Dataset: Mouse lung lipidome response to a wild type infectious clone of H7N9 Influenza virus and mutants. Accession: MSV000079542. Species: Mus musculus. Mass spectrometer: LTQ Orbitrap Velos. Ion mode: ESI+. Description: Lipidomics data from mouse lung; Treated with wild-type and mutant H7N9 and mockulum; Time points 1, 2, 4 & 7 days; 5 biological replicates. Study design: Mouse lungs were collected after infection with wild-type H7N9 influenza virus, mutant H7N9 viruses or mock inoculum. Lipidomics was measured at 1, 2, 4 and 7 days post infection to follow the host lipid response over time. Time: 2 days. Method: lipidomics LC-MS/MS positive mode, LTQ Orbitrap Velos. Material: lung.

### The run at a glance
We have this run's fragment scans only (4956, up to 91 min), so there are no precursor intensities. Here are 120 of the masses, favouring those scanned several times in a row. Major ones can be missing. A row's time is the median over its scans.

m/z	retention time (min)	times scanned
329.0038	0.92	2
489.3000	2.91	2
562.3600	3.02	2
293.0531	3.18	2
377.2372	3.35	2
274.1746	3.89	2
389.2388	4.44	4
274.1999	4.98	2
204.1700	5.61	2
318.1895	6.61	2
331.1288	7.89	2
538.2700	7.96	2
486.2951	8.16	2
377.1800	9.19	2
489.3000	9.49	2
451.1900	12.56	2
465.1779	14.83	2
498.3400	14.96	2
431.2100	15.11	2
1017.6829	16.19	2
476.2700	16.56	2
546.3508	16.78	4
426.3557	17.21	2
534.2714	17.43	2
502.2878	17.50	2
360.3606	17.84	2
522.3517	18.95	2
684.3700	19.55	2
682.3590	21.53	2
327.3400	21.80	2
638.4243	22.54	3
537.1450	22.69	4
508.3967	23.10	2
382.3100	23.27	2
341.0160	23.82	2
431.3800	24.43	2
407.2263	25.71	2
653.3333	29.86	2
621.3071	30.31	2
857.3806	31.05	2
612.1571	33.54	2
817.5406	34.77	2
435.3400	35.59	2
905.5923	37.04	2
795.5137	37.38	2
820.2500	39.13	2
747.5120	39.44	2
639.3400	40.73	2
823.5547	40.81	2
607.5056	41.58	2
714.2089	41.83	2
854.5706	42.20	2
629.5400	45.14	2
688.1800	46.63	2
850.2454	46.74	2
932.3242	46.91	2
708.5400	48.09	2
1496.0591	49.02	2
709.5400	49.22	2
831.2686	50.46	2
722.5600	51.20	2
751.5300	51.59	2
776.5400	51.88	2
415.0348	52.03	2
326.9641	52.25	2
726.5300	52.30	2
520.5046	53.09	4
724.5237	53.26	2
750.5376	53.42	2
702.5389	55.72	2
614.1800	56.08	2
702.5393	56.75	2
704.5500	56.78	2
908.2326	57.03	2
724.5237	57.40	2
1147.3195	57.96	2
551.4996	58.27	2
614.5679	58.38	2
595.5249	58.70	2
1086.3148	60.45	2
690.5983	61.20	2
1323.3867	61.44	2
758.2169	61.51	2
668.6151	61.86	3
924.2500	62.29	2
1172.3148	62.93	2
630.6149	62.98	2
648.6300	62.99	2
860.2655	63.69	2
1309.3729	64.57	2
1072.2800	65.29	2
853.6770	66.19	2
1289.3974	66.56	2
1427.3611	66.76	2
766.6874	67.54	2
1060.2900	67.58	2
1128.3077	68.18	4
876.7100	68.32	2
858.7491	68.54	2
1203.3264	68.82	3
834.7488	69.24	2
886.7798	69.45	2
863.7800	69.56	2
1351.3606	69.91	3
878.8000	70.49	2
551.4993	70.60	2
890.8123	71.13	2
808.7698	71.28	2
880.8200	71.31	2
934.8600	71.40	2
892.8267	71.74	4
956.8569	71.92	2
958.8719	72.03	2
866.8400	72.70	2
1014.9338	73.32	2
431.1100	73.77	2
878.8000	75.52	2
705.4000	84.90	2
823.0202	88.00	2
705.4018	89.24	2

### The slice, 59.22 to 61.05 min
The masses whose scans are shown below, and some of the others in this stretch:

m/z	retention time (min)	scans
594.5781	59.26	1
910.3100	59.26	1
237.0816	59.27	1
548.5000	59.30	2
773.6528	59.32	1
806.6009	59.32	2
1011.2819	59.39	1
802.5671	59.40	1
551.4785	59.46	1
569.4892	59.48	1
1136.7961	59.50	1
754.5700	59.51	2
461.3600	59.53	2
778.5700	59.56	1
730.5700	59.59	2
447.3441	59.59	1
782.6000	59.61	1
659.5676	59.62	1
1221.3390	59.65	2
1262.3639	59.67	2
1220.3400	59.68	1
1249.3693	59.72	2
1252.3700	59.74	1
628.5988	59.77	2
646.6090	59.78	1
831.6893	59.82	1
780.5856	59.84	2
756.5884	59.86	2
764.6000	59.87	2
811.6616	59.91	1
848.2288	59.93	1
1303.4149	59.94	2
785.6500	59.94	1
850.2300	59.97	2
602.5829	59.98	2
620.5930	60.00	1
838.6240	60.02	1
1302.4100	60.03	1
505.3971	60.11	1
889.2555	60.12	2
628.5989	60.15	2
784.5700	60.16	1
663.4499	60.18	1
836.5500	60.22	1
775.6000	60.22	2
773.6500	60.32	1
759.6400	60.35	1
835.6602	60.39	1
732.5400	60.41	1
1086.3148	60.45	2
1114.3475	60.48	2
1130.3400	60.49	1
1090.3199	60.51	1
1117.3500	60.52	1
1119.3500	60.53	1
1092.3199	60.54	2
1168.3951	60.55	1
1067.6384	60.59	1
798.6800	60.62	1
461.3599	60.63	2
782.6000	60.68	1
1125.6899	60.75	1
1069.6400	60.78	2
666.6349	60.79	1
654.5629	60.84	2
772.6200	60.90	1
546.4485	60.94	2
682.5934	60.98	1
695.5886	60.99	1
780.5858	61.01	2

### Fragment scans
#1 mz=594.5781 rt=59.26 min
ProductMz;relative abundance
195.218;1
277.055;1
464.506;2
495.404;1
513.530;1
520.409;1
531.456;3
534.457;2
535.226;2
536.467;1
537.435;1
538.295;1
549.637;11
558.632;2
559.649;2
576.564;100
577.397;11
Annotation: Tentative composition C38H76NO3+.

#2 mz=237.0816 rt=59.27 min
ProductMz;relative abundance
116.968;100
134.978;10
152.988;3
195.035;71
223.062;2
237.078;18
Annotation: Reads as inorganic or metal-containing ion.

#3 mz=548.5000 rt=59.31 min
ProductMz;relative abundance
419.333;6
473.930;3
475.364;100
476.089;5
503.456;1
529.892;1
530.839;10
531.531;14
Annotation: Ion formula C35H66NO3+; adduct and structure open. This scan alone may not settle the call. Much of the strong signal is not assigned to this ion.

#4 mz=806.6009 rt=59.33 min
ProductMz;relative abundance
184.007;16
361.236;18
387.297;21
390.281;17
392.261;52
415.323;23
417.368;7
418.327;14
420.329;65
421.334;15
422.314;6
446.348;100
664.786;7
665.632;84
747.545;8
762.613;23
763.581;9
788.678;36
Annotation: Tentative composition C47H85NO7P+.

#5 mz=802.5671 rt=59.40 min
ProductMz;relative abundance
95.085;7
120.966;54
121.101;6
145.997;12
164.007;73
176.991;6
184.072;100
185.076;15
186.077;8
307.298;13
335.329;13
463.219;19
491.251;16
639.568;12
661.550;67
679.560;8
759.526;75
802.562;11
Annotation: Tentative composition C45H82NNaO7P+. Likely class: Glycerophospholipids.
Peak assignments: m/z 95.085 C7H11+; m/z 121.101 C9H13+; m/z 145.997 C2H6NNaO3P+; m/z 164.007 C2H8NNaO4P+; m/z 176.991 C3H7NaO5P+; m/z 307.298 C21H39O+; m/z 335.329 C23H43O+; m/z 463.219 C23H37NaO6P+; m/z 491.251 C25H41NaO6P+; m/z 661.550 C43H74NaO3+ loss of C2H8NO4P; m/z 759.526 C43H77NaO7P+ loss of C2H5N; m/z 802.562 precursor

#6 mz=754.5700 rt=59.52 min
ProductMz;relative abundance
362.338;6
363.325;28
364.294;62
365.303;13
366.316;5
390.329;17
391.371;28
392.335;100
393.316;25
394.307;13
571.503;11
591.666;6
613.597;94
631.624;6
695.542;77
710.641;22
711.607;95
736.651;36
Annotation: Tentative composition C43H81NO7P+.

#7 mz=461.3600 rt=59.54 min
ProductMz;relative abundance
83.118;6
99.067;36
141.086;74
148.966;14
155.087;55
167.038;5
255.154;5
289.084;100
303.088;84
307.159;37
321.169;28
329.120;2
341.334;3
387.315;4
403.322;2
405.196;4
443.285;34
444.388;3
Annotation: Ion formula C29H49O4+; adduct and structure open. This scan alone may not settle the call. Much of the strong signal is not assigned to this ion.

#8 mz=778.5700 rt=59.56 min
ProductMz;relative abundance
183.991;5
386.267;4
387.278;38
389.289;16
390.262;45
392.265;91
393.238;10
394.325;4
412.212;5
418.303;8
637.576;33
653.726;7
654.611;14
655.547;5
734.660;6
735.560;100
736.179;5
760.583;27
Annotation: Tentative composition C45H81NO7P+. This scan alone may not settle the call.

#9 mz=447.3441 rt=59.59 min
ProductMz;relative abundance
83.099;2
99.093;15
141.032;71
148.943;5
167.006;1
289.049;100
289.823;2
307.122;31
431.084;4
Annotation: Tentative composition C28H47O4+. This scan alone may not settle the call. Much of the strong signal is not assigned to this ion.

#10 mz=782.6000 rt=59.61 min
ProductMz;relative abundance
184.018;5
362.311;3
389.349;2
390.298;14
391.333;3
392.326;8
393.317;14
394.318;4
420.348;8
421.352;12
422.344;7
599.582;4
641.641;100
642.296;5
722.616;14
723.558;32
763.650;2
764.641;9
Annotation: Tentative composition C45H85NO7P+. This scan alone may not settle the call.

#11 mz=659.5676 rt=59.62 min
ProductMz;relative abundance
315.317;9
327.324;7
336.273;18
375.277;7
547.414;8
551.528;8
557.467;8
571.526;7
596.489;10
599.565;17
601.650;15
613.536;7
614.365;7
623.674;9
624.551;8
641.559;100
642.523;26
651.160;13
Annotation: Mass differences fit H2O to 641.559. Candidate ion formulas, none certain: C41H75N2O4+ 0.90. The first would be C41H74N2O4 as [M+H]+. If C41H75N2O4+: fragment formulas: 641.559 C41H73N2O3+, 557.467 C35H61N2O3+, 551.528 C38H67N2+, 327.324 C21H43O2+. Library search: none.

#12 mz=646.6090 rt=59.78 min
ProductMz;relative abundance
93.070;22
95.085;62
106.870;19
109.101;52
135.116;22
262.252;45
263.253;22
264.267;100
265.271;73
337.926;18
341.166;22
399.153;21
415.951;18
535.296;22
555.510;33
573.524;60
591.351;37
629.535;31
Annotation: Tentative composition C42H80NO3+.

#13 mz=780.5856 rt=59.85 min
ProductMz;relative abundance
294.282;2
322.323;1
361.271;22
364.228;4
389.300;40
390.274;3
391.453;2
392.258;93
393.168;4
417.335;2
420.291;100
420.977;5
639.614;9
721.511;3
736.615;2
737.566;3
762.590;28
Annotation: Tentative composition C45H83NO7P+. This scan alone may not settle the call.
Peak assignments: m/z 361.271 C23H37O3+; m/z 392.258 C26H34NO2+

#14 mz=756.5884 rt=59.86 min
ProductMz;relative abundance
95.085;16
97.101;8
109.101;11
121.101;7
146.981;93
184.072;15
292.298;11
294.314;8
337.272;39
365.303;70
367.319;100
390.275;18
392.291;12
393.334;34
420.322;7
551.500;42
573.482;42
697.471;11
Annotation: Tentative composition C43H83NO7P+.
Peak assignments: m/z 95.085 C7H11+; m/z 97.101 C7H13+; m/z 109.101 C8H13+; m/z 121.101 C9H13+; m/z 184.072 C5H15NO4P+; m/z 292.298 C20H38N+; m/z 294.314 C20H40N+; m/z 337.272 C21H37O3+; m/z 365.303 C23H41O3+; m/z 367.319 C23H43O3+; m/z 390.275 C20H41NO4P+; m/z 392.291 C20H43NO4P+; m/z 393.334 C25H45O3+; m/z 420.322 C22H47NO4P+; m/z 551.500 C35H67O4+

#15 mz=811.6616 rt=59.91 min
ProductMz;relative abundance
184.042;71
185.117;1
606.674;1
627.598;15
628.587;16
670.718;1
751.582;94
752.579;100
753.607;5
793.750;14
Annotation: Tentative composition C47H92N2O6P+. This scan alone may not settle the call.
Peak assignments: m/z 751.582 C44H82NO6P+•

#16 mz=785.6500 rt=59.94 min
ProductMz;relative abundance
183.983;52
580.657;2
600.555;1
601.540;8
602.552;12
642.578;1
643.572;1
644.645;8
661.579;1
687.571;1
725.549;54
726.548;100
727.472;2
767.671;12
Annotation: Tentative composition C45H90N2O6P+. Much of the strong signal is not assigned to this ion.

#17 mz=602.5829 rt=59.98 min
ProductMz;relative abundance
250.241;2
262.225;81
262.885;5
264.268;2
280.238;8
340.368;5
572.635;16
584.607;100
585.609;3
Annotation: Ion formula C40H76NO2+; adduct and structure open. This scan alone may not settle the call. Much of the strong signal is not assigned to this ion.

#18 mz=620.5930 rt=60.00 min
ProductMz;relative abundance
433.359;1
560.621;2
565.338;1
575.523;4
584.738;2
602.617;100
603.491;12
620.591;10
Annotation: Reads as inorganic or metal-containing ion.

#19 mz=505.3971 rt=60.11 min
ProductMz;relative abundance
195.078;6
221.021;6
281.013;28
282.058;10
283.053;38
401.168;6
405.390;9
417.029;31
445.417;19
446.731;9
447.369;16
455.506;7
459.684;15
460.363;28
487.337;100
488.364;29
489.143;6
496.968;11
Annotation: Reads as siloxane background ion. This scan alone may not settle the call.

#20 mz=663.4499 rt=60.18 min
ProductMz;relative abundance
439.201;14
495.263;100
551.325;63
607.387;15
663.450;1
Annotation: Likely Tris(2,4-di-tert-butylphenyl)phosphate, CC(C)(C)c1ccc(OP(=O)(Oc2ccc(C(C)(C)C)cc2C(C)(C)C)Oc2ccc(C(C)(C)C)cc2C(C)(C)C)c(C(C)(C)C)c1 (C42H63O4P, [M+H]+). Likely class: Organic phosphoric acids and derivatives.
Ranked candidates for C42H63O4P [M+H]+: Tris(2,4-di-tert-butylphenyl)phosphate, CC(C)(C)c1ccc(OP(=O)(Oc2ccc(C(C)(C)C)cc2C(C)(C)C)Oc2ccc(C(C)(C)C)cc2C(C)(C)C)c(C(C)(C)C)c1 80%; tris(3,5-ditert-butylphenyl) phosphate, CC(C)(C)c1cc(OP(=O)(Oc2cc(C(C)(C)C)cc(C(C)(C)C)c2)Oc2cc(C(C)(C)C)cc(C(C)(C)C)c2)cc(C(C)(C)C)c1 4%; something else 16%
Peak assignments: m/z 439.201 C26H32O4P+; m/z 495.263 C30H40O4P+ loss of C12H24; m/z 551.325 C34H48O4P+ loss of C8H16; m/z 607.387 C38H56O4P+ loss of C4H8; m/z 663.450 precursor

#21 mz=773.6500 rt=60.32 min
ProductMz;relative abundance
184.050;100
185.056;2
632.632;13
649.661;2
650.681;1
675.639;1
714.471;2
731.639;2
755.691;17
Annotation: Probably PE-Cer 42:1;O2, C44H89N2O6P, as [M+H]+.
Peak assignments: m/z 632.632 C42H82NO2+ loss of C2H8NO4P

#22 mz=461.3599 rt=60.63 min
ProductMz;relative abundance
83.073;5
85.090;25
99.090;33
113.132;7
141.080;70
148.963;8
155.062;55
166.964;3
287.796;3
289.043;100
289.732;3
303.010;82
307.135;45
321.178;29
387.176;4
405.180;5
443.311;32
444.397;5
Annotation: Ion formula C29H49O4+; adduct and structure open. This scan alone may not settle the call. Much of the strong signal is not assigned to this ion.

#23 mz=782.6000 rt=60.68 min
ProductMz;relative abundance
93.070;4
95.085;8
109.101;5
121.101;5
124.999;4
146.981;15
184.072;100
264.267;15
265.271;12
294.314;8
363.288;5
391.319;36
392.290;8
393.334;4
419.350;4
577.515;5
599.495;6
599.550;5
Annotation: Tentative composition C45H85NO7P+.
Peak assignments: m/z 95.085 C7H11+; m/z 109.101 C8H13+; m/z 121.101 C9H13+; m/z 184.072 C5H15NO4P+; m/z 264.267 C18H34N+; m/z 294.314 C20H40N+; m/z 363.288 C23H39O3+; m/z 391.319 C25H43O3+; m/z 392.290 C20H43NO4P+; m/z 419.350 C27H47O3+; m/z 577.515 C37H69O4+

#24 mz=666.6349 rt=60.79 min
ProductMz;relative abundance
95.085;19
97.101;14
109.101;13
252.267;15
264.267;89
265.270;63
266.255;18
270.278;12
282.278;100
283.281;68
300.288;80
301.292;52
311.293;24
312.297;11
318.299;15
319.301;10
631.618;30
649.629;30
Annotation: Tentatively the lipid Cer 42:1;O3 (C42H83NO4, [M+H]+). This scan alone may not settle the call.
Peak assignments: m/z 95.085 C7H11+; m/z 97.101 C7H13+; m/z 109.101 C8H13+; m/z 252.267 C17H34N+; m/z 264.267 C18H34N+; m/z 270.278 C17H36NO+; m/z 282.278 C18H36NO+; m/z 300.288 C18H38NO2+; m/z 311.293 C20H39O2+; m/z 318.299 C18H40NO3+

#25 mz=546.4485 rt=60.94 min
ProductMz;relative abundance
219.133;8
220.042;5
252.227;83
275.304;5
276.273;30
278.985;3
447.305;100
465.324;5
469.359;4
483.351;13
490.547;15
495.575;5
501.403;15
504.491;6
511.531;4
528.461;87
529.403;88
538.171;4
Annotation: Tentative composition C34H60NO4+. This scan alone may not settle the call. Much of the strong signal is not assigned to this ion.

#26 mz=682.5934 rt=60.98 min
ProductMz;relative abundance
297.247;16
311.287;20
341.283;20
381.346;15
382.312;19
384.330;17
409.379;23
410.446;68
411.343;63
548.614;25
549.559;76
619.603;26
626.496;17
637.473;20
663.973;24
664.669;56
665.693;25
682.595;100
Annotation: Tentative composition C41H80NO6+.

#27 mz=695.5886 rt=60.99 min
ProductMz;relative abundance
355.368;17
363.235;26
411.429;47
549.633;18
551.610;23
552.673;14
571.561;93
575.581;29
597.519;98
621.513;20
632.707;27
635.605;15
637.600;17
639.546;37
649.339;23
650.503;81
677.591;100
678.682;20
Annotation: Reads as inorganic or metal-containing ion.

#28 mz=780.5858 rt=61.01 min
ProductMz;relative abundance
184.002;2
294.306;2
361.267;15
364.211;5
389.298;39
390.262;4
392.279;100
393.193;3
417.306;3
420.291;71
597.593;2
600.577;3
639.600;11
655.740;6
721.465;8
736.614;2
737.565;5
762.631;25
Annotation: Tentative composition C45H83NO7P+. Likely class: Glycerophospholipids.
Peak assignments: m/z 390.262 C23H36NO4+; m/z 392.279 C23H38NO4+

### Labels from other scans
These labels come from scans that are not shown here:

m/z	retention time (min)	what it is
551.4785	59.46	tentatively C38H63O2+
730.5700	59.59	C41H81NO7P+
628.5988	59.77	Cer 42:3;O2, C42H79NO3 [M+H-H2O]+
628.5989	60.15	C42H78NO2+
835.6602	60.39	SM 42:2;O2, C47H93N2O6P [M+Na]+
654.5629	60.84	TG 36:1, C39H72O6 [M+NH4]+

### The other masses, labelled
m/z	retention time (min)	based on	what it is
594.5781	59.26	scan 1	tentatively C38H76NO3+
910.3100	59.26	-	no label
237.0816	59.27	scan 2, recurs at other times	probably an inorganic or metal-containing ion (perhaps background, or a peak's tail)
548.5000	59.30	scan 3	probably C35H66NO3+ (the spectrum may be mixed)
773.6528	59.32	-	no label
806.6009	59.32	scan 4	tentatively C47H85NO7P+
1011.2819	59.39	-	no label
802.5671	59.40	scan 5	tentatively C45H82NNaO7P+
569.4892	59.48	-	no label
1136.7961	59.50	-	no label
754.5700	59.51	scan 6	tentatively C43H81NO7P+
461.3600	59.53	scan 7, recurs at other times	probably C29H49O4+ (the spectrum may be mixed) (perhaps background, or a peak's tail)
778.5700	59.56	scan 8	tentatively C45H81NO7P+
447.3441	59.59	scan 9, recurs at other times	tentatively C28H47O4+ (the spectrum may be mixed) (perhaps background, or a peak's tail)
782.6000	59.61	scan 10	tentatively C45H85NO7P+
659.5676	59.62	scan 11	no label
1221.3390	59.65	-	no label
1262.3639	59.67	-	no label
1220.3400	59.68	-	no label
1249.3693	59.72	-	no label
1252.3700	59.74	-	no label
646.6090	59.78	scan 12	tentatively C42H80NO3+
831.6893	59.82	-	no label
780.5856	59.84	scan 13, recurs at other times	tentatively C45H83NO7P+ (perhaps background, or a peak's tail)
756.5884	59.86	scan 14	tentatively C43H83NO7P+
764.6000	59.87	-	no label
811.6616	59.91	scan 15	tentatively C47H92N2O6P+
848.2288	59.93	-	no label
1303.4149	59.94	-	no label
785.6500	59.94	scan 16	tentatively C45H90N2O6P+ (the spectrum may be mixed)
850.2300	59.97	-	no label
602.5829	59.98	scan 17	probably C40H76NO2+ (the spectrum may be mixed)
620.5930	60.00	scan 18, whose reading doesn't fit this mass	no label
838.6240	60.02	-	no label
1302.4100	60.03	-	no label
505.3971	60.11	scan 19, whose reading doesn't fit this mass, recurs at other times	no label (perhaps background, or a peak's tail)
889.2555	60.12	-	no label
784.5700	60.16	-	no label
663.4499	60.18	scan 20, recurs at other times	likely Tris(2,4-di-tert-butylphenyl)phosphate, C42H63O4P [M+H]+, usually a lab contaminant (perhaps background, or a peak's tail)
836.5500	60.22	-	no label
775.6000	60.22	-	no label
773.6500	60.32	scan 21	likely PE-Cer 42:1;O2, C44H89N2O6P [M+H]+
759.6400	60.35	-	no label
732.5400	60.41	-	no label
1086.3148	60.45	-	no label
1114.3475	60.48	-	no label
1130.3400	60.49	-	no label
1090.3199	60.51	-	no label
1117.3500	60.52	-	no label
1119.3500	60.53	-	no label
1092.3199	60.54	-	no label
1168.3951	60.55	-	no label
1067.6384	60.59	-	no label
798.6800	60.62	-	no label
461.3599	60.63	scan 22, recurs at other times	probably C29H49O4+ (the spectrum may be mixed) (perhaps background, or a peak's tail)
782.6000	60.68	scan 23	tentatively C45H85NO7P+
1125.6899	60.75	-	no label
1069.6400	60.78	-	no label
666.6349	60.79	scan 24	tentatively Cer 42:1;O3, C42H83NO4 [M+H]+
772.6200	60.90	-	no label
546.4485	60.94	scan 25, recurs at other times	tentatively C34H60NO4+ (the spectrum may be mixed) (perhaps background, or a peak's tail)
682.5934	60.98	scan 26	tentatively C41H80NO6+
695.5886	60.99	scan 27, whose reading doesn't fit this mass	no label
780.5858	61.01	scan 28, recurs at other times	tentatively C45H83NO7P+ (perhaps background, or a peak's tail)